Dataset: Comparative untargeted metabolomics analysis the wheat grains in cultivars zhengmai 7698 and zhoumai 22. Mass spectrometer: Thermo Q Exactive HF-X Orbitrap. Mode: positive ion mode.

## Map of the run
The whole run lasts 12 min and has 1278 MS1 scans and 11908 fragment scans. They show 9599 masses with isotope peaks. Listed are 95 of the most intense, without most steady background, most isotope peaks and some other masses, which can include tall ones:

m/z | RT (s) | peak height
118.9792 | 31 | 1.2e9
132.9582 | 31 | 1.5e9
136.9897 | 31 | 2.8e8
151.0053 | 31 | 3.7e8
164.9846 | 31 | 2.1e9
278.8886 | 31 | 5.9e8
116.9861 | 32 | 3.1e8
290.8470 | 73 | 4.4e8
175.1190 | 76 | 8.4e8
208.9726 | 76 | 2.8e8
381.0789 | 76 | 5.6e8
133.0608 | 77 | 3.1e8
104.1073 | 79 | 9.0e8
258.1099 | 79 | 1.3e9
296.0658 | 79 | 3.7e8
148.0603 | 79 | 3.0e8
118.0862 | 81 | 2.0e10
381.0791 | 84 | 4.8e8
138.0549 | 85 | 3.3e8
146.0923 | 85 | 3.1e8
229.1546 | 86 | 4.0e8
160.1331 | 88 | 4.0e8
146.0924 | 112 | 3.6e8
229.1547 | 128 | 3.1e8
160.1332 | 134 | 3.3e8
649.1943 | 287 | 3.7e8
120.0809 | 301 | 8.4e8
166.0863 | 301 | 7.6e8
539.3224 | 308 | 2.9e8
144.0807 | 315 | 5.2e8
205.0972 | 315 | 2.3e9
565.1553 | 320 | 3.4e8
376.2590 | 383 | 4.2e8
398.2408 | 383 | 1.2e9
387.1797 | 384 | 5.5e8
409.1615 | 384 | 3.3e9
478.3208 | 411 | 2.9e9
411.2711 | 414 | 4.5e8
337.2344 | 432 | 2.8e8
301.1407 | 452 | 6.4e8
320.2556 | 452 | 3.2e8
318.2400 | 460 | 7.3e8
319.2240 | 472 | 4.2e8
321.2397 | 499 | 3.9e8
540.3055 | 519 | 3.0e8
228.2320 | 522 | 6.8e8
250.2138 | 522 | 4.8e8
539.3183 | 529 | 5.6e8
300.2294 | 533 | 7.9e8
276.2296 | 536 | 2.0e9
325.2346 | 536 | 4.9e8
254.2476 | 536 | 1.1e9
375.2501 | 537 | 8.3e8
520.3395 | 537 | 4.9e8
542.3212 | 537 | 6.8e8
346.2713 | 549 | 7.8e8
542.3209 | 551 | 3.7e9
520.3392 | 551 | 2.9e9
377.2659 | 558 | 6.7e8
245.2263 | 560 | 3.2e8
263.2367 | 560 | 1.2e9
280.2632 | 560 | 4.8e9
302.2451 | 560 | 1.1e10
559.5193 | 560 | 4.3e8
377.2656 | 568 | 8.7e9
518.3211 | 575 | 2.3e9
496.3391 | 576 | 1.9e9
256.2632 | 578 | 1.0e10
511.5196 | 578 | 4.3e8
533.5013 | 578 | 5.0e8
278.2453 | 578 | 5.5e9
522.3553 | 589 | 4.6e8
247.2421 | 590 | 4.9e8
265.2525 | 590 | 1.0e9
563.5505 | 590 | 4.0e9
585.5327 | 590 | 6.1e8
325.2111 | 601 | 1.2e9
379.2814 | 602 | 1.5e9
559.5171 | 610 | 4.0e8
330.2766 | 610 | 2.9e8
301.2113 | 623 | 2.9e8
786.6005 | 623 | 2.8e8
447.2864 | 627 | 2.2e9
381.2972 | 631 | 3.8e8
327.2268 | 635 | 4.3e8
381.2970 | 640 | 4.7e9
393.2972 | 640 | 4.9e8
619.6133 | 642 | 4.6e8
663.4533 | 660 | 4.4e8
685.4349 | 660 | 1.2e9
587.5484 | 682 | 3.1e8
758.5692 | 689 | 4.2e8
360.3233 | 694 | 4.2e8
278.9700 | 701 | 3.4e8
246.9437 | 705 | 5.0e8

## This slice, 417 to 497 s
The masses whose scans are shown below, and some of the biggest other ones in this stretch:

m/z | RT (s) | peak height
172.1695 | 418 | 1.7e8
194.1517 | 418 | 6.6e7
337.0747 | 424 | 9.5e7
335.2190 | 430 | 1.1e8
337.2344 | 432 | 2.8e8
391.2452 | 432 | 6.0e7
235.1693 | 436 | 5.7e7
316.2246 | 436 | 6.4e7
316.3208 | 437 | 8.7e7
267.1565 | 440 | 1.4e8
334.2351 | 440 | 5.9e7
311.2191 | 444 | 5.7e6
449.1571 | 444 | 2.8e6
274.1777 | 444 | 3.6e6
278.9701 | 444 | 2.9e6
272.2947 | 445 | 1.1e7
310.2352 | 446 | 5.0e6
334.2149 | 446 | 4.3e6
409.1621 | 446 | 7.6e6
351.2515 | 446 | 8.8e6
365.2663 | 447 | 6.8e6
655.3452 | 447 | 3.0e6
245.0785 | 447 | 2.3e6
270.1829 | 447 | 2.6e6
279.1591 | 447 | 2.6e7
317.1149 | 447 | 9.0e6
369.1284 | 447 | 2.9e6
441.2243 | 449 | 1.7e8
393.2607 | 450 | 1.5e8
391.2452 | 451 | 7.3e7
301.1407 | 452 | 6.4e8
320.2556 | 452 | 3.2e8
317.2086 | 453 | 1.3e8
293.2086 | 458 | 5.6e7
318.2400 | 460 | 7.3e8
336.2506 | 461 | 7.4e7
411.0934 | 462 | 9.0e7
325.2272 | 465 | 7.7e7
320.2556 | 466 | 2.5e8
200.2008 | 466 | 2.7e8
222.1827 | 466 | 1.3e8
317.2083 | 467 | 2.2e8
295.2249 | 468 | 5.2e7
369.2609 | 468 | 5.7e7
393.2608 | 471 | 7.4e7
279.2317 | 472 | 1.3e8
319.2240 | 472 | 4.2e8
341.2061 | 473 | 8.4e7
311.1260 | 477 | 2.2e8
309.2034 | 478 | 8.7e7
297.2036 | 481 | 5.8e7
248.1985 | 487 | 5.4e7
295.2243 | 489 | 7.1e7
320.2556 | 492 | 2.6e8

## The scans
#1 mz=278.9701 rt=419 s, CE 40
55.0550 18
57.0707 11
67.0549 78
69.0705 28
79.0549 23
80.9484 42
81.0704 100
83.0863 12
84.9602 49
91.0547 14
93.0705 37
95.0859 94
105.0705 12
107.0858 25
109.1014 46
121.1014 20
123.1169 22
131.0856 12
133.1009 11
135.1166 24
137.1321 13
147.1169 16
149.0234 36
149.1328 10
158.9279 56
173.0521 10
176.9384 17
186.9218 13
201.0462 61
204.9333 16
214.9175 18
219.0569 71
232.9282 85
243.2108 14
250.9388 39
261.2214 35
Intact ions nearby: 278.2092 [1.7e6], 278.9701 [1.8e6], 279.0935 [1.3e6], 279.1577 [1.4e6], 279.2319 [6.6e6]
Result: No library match. Formula: undetermined. Neutral losses: C2H4 to 250.9388, C2H6O to 232.9282. Low-mass fragments fit 69.0705 C5H9+, 67.0549 C5H7+, 55.0550 C4H7+. The spectrum may be mixed.

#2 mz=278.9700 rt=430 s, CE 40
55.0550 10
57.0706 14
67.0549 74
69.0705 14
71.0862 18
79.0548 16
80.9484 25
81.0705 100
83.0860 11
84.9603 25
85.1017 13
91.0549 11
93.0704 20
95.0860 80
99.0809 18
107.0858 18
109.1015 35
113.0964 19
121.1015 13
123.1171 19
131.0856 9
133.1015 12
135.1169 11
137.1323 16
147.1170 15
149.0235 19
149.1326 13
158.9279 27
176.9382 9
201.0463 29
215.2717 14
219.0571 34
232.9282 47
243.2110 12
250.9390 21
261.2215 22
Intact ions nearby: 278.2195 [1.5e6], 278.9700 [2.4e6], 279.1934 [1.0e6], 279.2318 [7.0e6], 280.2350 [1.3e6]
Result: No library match. Formula: undetermined. Neutral losses: C2H6O to 232.9282. Low-mass fragments fit 71.0862 C5H11+, 69.0705 C5H9+, 67.0549 C5H7+, 57.0706 C4H9+, 55.0550 C4H7+. The spectrum may be mixed.

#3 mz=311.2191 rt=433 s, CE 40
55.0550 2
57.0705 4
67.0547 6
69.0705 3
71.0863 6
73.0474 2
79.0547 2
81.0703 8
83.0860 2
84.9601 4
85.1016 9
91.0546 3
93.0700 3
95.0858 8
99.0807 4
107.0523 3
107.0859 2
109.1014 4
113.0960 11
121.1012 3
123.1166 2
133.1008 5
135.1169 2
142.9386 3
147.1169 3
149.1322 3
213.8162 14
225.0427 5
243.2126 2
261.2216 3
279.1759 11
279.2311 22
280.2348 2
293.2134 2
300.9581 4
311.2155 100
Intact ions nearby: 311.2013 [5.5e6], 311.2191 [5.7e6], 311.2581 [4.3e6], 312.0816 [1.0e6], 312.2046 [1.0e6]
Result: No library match. Formula: undetermined. Low-mass fragments fit 113.0960 C7H13O+, 109.1014 C8H13+, 107.0859 C8H11+, 99.0807 C6H11O+, 95.0858 C7H11+, 93.0700 C7H9+, 91.0546 C7H7+, 85.1016 C6H13+, 83.0860 C6H11+, 81.0703 C6H9+, 79.0547 C6H7+, 71.0863 C5H11+, 69.0705 C5H9+, 67.0547 C5H7+, 57.0705 C4H9+, 55.0550 C4H7+. The spectrum may be mixed.

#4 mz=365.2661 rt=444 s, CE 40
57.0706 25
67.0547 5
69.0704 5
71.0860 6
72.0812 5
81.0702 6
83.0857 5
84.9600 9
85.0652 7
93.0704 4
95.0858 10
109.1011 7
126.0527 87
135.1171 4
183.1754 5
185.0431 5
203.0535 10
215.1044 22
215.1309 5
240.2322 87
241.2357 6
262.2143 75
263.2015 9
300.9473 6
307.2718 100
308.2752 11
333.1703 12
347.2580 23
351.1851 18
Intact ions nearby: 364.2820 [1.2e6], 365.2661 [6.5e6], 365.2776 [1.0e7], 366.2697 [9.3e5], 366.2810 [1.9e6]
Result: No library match. Formula: undetermined. Low-mass fragments fit 109.1011 C8H13+, 95.0858 C7H11+, 85.0652 C5H9O+, 81.0702 C6H9+, 71.0860 C5H11+, 67.0547 C5H7+, 57.0706 C4H9+. The spectrum may be mixed.

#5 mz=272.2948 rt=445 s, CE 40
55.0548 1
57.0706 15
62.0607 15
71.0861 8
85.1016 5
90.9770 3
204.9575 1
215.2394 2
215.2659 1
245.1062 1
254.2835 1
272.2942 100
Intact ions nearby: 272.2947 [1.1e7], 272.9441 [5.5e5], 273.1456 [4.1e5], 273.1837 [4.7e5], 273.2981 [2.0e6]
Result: Ion C17H38NO+, likely [M+H]+ of C17H37NO; structure open.
Chance of each structure for C17H37NO [M+H]+:
CCCCCCCCCCCCCC(C)NCCO (in silico): 12%
2-pentadecoxyethanamine, CCCCCCCCCCCCCCCOCCN: 10%
not listed: 78%
Fragment ions:
55.0548 C4H7+
57.0706 C4H9+
62.0607 C2H8NO+
71.0861 C5H11+
85.1016 C6H13+
272.2942 C17H38NO+ (precursor)

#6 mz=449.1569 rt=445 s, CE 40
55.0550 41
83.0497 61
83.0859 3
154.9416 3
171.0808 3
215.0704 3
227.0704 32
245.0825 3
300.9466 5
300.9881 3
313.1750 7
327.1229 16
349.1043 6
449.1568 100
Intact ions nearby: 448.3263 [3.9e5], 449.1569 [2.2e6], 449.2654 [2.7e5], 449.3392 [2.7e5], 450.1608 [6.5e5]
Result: Ion C24H26NaO7+, likely [M+Na]+ of C24H26O7; structure open. Likely class: Coumarins and derivatives.
Chance of each structure for C24H26O7 [M+Na]+:
CC=C(C)C(=O)OC1c2c(ccc3ccc(=O)oc23)OC(C)(C)C1OC(=O)C(C)=CC: 17%
CC(C)=CC(=O)OC1c2c(ccc3ccc(=O)oc23)OC(C)(C)C1OC(=O)C=C(C)C: 13%
Calipteryxin, CC=C(C)C(=O)OC1C(OC(=O)C=C(C)C)c2c(ccc3ccc(=O)oc23)OC1(C)C: 10%
Decursidin, CC(C)=CC(=O)OC1c2cc3ccc(=O)oc3cc2OC(C)(C)C1OC(=O)C=C(C)C: 4%
CCC=CC(=O)OC1c2c(ccc3ccc(=O)oc23)OC(C)(C)C1OC(=O)C=CCC: 4%
not listed: 52%
Fragment ions:
55.0550 C4H7+
83.0497 C5H7O+
83.0859 C6H11+
171.0808 C12H11O+
215.0704 C13H11O3+
227.0704 C14H11O3+
245.0825 C14H13O4+
327.1229 C19H19O5+
449.1568 C24H26NaO7+ (precursor)

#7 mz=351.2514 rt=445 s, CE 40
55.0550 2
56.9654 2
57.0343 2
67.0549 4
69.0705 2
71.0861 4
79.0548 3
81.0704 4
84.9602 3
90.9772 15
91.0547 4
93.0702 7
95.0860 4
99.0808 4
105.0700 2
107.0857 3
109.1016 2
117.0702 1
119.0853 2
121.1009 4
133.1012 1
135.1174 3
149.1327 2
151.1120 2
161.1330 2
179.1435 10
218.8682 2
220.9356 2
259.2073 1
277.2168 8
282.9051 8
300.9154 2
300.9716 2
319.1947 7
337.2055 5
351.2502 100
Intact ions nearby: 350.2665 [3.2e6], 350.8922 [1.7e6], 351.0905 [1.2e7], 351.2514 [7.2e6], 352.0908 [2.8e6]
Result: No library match. Formula: undetermined. Low-mass fragments fit 151.1120 C10H15O+, 149.1327 C11H17+, 135.1174 C10H15+, 133.1012 C10H13+, 119.0853 C9H11+, 117.0702 C9H9+, 109.1016 C8H13+, 107.0857 C8H11+, 105.0700 C8H9+, 99.0808 C6H11O+, 95.0860 C7H11+, 93.0702 C7H9+, 91.0547 C7H7+, 81.0704 C6H9+, 79.0548 C6H7+, 71.0861 C5H11+, 69.0705 C5H9+, 67.0549 C5H7+, 55.0550 C4H7+. The spectrum may be mixed.

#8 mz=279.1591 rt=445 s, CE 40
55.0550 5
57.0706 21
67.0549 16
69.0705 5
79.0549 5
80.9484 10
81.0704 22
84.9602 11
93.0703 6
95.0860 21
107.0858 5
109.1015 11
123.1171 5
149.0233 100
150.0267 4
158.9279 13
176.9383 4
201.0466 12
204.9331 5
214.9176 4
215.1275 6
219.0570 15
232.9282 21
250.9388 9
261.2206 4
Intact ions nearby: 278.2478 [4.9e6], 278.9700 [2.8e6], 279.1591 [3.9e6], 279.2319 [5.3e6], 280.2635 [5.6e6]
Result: [M+H]+ of C16H22O4; a weak lead is Dibutyl phthalate, CCCCOC(=O)c1ccccc1C(=O)OCCCC or something close to it. Likely class: Benzene and substituted derivatives. The spectrum may be mixed.
Fragment ions:
55.0550 C4H7+
57.0706 C4H9+
67.0549 C5H7+
69.0705 C5H9+
79.0549 C6H7+
81.0704 C6H9+
93.0703 C7H9+
95.0860 C7H11+
107.0858 C8H11+
109.1015 C8H13+
123.1171 C9H15+
149.0233 C8H5O3+
215.1275 C11H19O4+ (loss of C5H4)

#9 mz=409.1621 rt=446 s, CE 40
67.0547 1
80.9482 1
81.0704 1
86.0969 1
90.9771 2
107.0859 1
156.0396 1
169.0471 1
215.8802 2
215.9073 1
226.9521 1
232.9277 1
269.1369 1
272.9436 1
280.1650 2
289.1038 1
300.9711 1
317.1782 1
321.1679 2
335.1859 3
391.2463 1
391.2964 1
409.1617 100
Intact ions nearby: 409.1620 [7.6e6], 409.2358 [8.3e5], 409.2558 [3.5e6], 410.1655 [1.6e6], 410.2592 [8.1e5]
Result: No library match. Formula: undetermined. Low-mass fragments fit 107.0859 C8H11+, 86.0969 C5H12N+, 81.0704 C6H9+, 67.0547 C5H7+.

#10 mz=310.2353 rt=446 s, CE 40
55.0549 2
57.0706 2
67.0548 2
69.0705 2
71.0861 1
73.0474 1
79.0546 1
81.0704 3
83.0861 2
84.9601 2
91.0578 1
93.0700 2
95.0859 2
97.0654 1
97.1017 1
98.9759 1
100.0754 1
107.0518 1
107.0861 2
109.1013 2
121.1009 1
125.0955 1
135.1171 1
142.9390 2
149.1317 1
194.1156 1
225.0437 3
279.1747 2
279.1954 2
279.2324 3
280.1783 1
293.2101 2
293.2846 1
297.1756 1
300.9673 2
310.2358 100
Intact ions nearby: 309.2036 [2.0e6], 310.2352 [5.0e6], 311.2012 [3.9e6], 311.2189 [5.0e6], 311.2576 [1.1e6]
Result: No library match. Formula: undetermined. Neutral losses: NH3 to 293.2101. Low-mass fragments fit 109.1013 C8H13+, 107.0861 C8H11+, 97.1017 C7H13+, 97.0654 C6H9O+, 95.0859 C7H11+, 93.0700 C7H9+, 83.0861 C6H11+, 81.0704 C6H9+, 79.0546 C6H7+, 71.0861 C5H11+, 69.0705 C5H9+, 67.0548 C5H7+, 57.0706 C4H9+, 55.0549 C4H7+.

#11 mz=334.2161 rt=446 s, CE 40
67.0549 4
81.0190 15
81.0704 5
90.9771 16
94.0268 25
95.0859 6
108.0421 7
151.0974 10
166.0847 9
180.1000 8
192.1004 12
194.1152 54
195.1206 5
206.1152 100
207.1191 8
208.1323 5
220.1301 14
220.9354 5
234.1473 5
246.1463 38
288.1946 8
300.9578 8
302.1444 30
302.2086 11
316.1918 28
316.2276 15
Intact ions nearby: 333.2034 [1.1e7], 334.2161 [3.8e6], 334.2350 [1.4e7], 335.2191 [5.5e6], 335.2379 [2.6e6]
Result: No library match. Formula: undetermined. Low-mass fragments fit 95.0859 C7H11+, 81.0704 C6H9+. The spectrum may be mixed.

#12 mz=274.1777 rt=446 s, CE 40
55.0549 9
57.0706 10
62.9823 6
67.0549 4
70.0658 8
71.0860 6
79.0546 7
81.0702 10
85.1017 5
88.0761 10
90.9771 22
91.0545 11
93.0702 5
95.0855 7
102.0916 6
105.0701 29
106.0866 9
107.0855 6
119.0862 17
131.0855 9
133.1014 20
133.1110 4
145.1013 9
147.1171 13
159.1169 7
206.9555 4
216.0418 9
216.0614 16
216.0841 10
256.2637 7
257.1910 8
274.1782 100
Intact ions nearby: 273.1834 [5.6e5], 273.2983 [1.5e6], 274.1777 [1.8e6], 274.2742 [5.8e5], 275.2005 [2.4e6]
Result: Best ion formula, uncertain: C15H25NNaO2+.
Fragment ions:
55.0549 C4H7+
57.0706 C4H9+
67.0549 C5H7+
70.0658 C4H8N+
71.0860 C5H11+
79.0546 C6H7+
81.0702 C6H9+
85.1017 C6H13+
88.0761 C4H10NO+
91.0545 C7H7+
93.0702 C7H9+
95.0855 C7H11+
102.0916 C5H12NO+
105.0701 C8H9+
106.0866 C4H12NO2+
107.0855 C8H11+
119.0862 C9H11+
131.0855 C10H11+
133.1014 C10H13+
145.1013 C11H13+
147.1171 C11H15+
159.1169 C12H15+
274.1782 C15H25NNaO2+ (precursor)

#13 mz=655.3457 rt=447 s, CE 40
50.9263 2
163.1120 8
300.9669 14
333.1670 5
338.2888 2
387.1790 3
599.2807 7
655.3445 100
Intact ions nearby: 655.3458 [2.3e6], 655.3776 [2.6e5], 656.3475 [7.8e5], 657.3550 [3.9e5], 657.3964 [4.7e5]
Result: Best ion formula, uncertain: C35H52NaO10+. A better scan would help confirm this.

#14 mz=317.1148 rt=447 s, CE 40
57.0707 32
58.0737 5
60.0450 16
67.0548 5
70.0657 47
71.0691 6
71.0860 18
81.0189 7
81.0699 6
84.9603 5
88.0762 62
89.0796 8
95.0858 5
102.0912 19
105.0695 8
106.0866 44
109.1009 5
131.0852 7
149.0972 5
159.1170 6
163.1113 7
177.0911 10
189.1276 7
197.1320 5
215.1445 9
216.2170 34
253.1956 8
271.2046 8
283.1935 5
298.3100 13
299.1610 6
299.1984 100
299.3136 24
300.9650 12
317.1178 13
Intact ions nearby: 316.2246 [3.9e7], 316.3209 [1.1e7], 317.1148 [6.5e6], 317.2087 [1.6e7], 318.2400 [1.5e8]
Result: Comes out with scan 8, and the two masses fit one molecule, C16H22O4, as [M+H]+ there and [M+K]+ here. Without that clue: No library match. Formula: undetermined. Low-mass fragments fit 159.1170 C12H15+, 106.0866 C4H12NO2+, 102.0912 C5H12NO+, 88.0762 C4H10NO+, 81.0699 C6H9+, 71.0860 C5H11+, 70.0657 C4H8N+, 60.0450 C2H6NO+. The spectrum may be mixed.

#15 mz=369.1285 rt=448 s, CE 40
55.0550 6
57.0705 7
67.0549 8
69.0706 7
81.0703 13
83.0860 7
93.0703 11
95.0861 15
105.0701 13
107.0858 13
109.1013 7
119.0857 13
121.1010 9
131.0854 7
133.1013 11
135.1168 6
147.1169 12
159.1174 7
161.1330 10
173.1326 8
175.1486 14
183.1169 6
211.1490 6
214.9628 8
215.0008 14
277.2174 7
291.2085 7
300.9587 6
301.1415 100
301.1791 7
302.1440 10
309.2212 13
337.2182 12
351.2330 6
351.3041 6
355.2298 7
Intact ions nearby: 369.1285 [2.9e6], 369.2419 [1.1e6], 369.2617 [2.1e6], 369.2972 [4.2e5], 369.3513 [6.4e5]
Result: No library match. Formula: undetermined. Low-mass fragments fit 173.1326 C13H17+, 161.1330 C12H17+, 159.1174 C12H15+, 147.1169 C11H15+, 135.1168 C10H15+, 133.1013 C10H13+, 131.0854 C10H11+, 121.1010 C9H13+, 119.0857 C9H11+, 109.1013 C8H13+, 107.0858 C8H11+, 105.0701 C8H9+, 95.0861 C7H11+, 93.0703 C7H9+, 83.0860 C6H11+, 81.0703 C6H9+, 69.0706 C5H9+, 67.0549 C5H7+, 57.0705 C4H9+. The spectrum may be mixed.

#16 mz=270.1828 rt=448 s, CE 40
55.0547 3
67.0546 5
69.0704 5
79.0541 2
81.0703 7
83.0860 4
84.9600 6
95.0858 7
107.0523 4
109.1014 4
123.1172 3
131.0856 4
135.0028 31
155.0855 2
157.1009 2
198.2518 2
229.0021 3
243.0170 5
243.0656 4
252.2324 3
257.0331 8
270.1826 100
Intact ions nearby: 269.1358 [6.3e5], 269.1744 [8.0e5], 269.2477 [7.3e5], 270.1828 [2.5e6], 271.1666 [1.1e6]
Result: Ion formula C16H25NNaO+; adduct and structure open. Another ion of the same compound would help confirm this.

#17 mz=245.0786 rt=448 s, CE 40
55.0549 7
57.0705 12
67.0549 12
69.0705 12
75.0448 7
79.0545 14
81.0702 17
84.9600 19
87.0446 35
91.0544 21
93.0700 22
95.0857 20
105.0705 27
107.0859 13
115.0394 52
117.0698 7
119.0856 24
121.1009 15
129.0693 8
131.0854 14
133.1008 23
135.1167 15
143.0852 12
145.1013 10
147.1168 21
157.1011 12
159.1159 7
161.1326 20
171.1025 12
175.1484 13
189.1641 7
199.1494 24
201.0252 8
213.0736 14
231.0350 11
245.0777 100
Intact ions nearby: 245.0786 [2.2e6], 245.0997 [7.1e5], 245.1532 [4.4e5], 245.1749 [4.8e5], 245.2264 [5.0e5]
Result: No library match. Formula: undetermined. Low-mass fragments fit 145.1013 C11H13+, 131.0854 C10H11+, 119.0856 C9H11+, 117.0698 C9H9+, 115.0394 C5H7O3+, 107.0859 C8H11+, 105.0705 C8H9+, 95.0857 C7H11+, 93.0700 C7H9+, 91.0544 C7H7+, 87.0446 C4H7O2+, 81.0702 C6H9+, 79.0545 C6H7+, 75.0448 C3H7O2+, 69.0705 C5H9+, 67.0549 C5H7+, 57.0705 C4H9+, 55.0549 C4H7+. The spectrum may be mixed.

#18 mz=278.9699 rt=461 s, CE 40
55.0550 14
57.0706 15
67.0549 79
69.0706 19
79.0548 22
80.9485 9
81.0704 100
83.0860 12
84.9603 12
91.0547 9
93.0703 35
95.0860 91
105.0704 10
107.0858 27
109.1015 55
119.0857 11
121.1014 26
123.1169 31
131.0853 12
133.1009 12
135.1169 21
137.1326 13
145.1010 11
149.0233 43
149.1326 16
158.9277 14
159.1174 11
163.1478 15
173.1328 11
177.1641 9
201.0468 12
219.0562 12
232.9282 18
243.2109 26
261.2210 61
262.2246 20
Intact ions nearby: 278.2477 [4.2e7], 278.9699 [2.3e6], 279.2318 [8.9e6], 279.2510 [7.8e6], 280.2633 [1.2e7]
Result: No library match. Formula: undetermined. Low-mass fragments fit 69.0706 C5H9+, 67.0549 C5H7+, 57.0706 C4H9+. The spectrum may be mixed.

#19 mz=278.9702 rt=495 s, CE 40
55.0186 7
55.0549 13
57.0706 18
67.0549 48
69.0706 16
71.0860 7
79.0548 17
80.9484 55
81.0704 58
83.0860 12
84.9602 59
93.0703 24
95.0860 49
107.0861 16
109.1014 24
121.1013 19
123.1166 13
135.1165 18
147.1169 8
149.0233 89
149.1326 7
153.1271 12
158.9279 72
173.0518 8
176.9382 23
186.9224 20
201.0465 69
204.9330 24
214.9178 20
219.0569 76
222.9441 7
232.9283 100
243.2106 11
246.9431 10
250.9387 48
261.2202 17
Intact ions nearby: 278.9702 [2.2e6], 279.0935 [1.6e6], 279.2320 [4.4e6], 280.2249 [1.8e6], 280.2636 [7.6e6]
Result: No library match. Formula: undetermined. Neutral losses: C2H4 to 250.9387, C2H6O to 232.9283. Low-mass fragments fit 71.0860 C5H11+, 69.0706 C5H9+, 67.0549 C5H7+, 57.0706 C4H9+, 55.0549 C4H7+. The spectrum may be mixed.

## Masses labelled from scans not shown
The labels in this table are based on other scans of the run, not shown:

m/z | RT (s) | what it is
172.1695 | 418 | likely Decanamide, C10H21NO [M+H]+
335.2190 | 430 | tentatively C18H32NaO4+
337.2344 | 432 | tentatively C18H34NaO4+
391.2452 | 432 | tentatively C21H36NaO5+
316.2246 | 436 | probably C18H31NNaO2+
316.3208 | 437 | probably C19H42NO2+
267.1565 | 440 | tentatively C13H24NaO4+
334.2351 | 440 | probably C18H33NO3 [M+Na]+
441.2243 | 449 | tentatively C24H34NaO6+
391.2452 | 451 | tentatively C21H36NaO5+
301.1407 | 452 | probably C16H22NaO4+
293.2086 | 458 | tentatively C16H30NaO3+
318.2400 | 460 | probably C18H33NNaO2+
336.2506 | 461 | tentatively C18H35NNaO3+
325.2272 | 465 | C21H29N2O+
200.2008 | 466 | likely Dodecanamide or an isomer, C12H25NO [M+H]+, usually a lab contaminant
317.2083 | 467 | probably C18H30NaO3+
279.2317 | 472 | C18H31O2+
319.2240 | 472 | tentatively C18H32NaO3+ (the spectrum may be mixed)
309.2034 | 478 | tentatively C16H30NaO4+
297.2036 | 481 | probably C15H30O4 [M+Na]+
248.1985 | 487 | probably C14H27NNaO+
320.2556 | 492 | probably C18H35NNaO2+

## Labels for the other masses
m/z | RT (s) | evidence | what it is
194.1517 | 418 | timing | probably [M+Na]+ of the molecule that gives 172.1695 (likely Decanamide)
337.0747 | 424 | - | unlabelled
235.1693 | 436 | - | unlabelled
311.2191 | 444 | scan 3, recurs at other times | unlabelled (perhaps background, or a peak's tail)
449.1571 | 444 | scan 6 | probably C24H26O7 [M+Na]+
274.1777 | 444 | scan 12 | tentatively C15H25NNaO2+
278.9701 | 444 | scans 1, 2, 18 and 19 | unlabelled
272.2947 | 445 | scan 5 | probably C17H37NO [M+H]+
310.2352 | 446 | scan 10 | unlabelled
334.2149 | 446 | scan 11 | unlabelled
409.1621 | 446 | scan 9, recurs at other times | unlabelled (perhaps background, or a peak's tail)
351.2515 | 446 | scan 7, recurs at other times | unlabelled (perhaps background, or a peak's tail)
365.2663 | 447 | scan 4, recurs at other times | unlabelled (perhaps background, or a peak's tail)
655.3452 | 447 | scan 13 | tentatively C35H52NaO10+
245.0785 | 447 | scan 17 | unlabelled
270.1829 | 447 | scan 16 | probably C16H25NNaO+
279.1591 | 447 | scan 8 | tentatively Dibutyl phthalate or an isomer, C16H22O4 [M+H]+ (the spectrum may be mixed), usually a lab contaminant
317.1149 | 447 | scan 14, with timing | probably [M+K]+ of the molecule that gives 279.1591 (tentatively Dibutyl phthalate or an isomer), usually a lab contaminant
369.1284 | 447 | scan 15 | unlabelled
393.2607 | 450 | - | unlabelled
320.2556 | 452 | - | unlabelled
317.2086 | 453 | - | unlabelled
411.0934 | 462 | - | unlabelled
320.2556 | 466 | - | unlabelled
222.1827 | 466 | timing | probably [M+Na]+ of the molecule that gives 200.2008 (likely Dodecanamide or an isomer), usually a lab contaminant
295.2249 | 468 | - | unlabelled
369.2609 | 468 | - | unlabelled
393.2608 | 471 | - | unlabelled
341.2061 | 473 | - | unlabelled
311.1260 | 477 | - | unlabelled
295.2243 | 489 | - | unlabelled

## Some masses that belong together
- At 418 s, 2 masses probably come from one molecule, likely Decanamide (C10H21NO): 172.1695 [M+H]+ and 194.1517 [M+Na]+.
- At 447 s, 2 masses probably come from one molecule, tentatively Dibutyl phthalate or an isomer (C16H22O4), usually a lab contaminant: 279.1591 [M+H]+ and 317.1149 [M+K]+.
- At 466 s, 2 masses probably come from one molecule, likely Dodecanamide or an isomer (C12H25NO), usually a lab contaminant: 200.2008 [M+H]+ and 222.1827 [M+Na]+.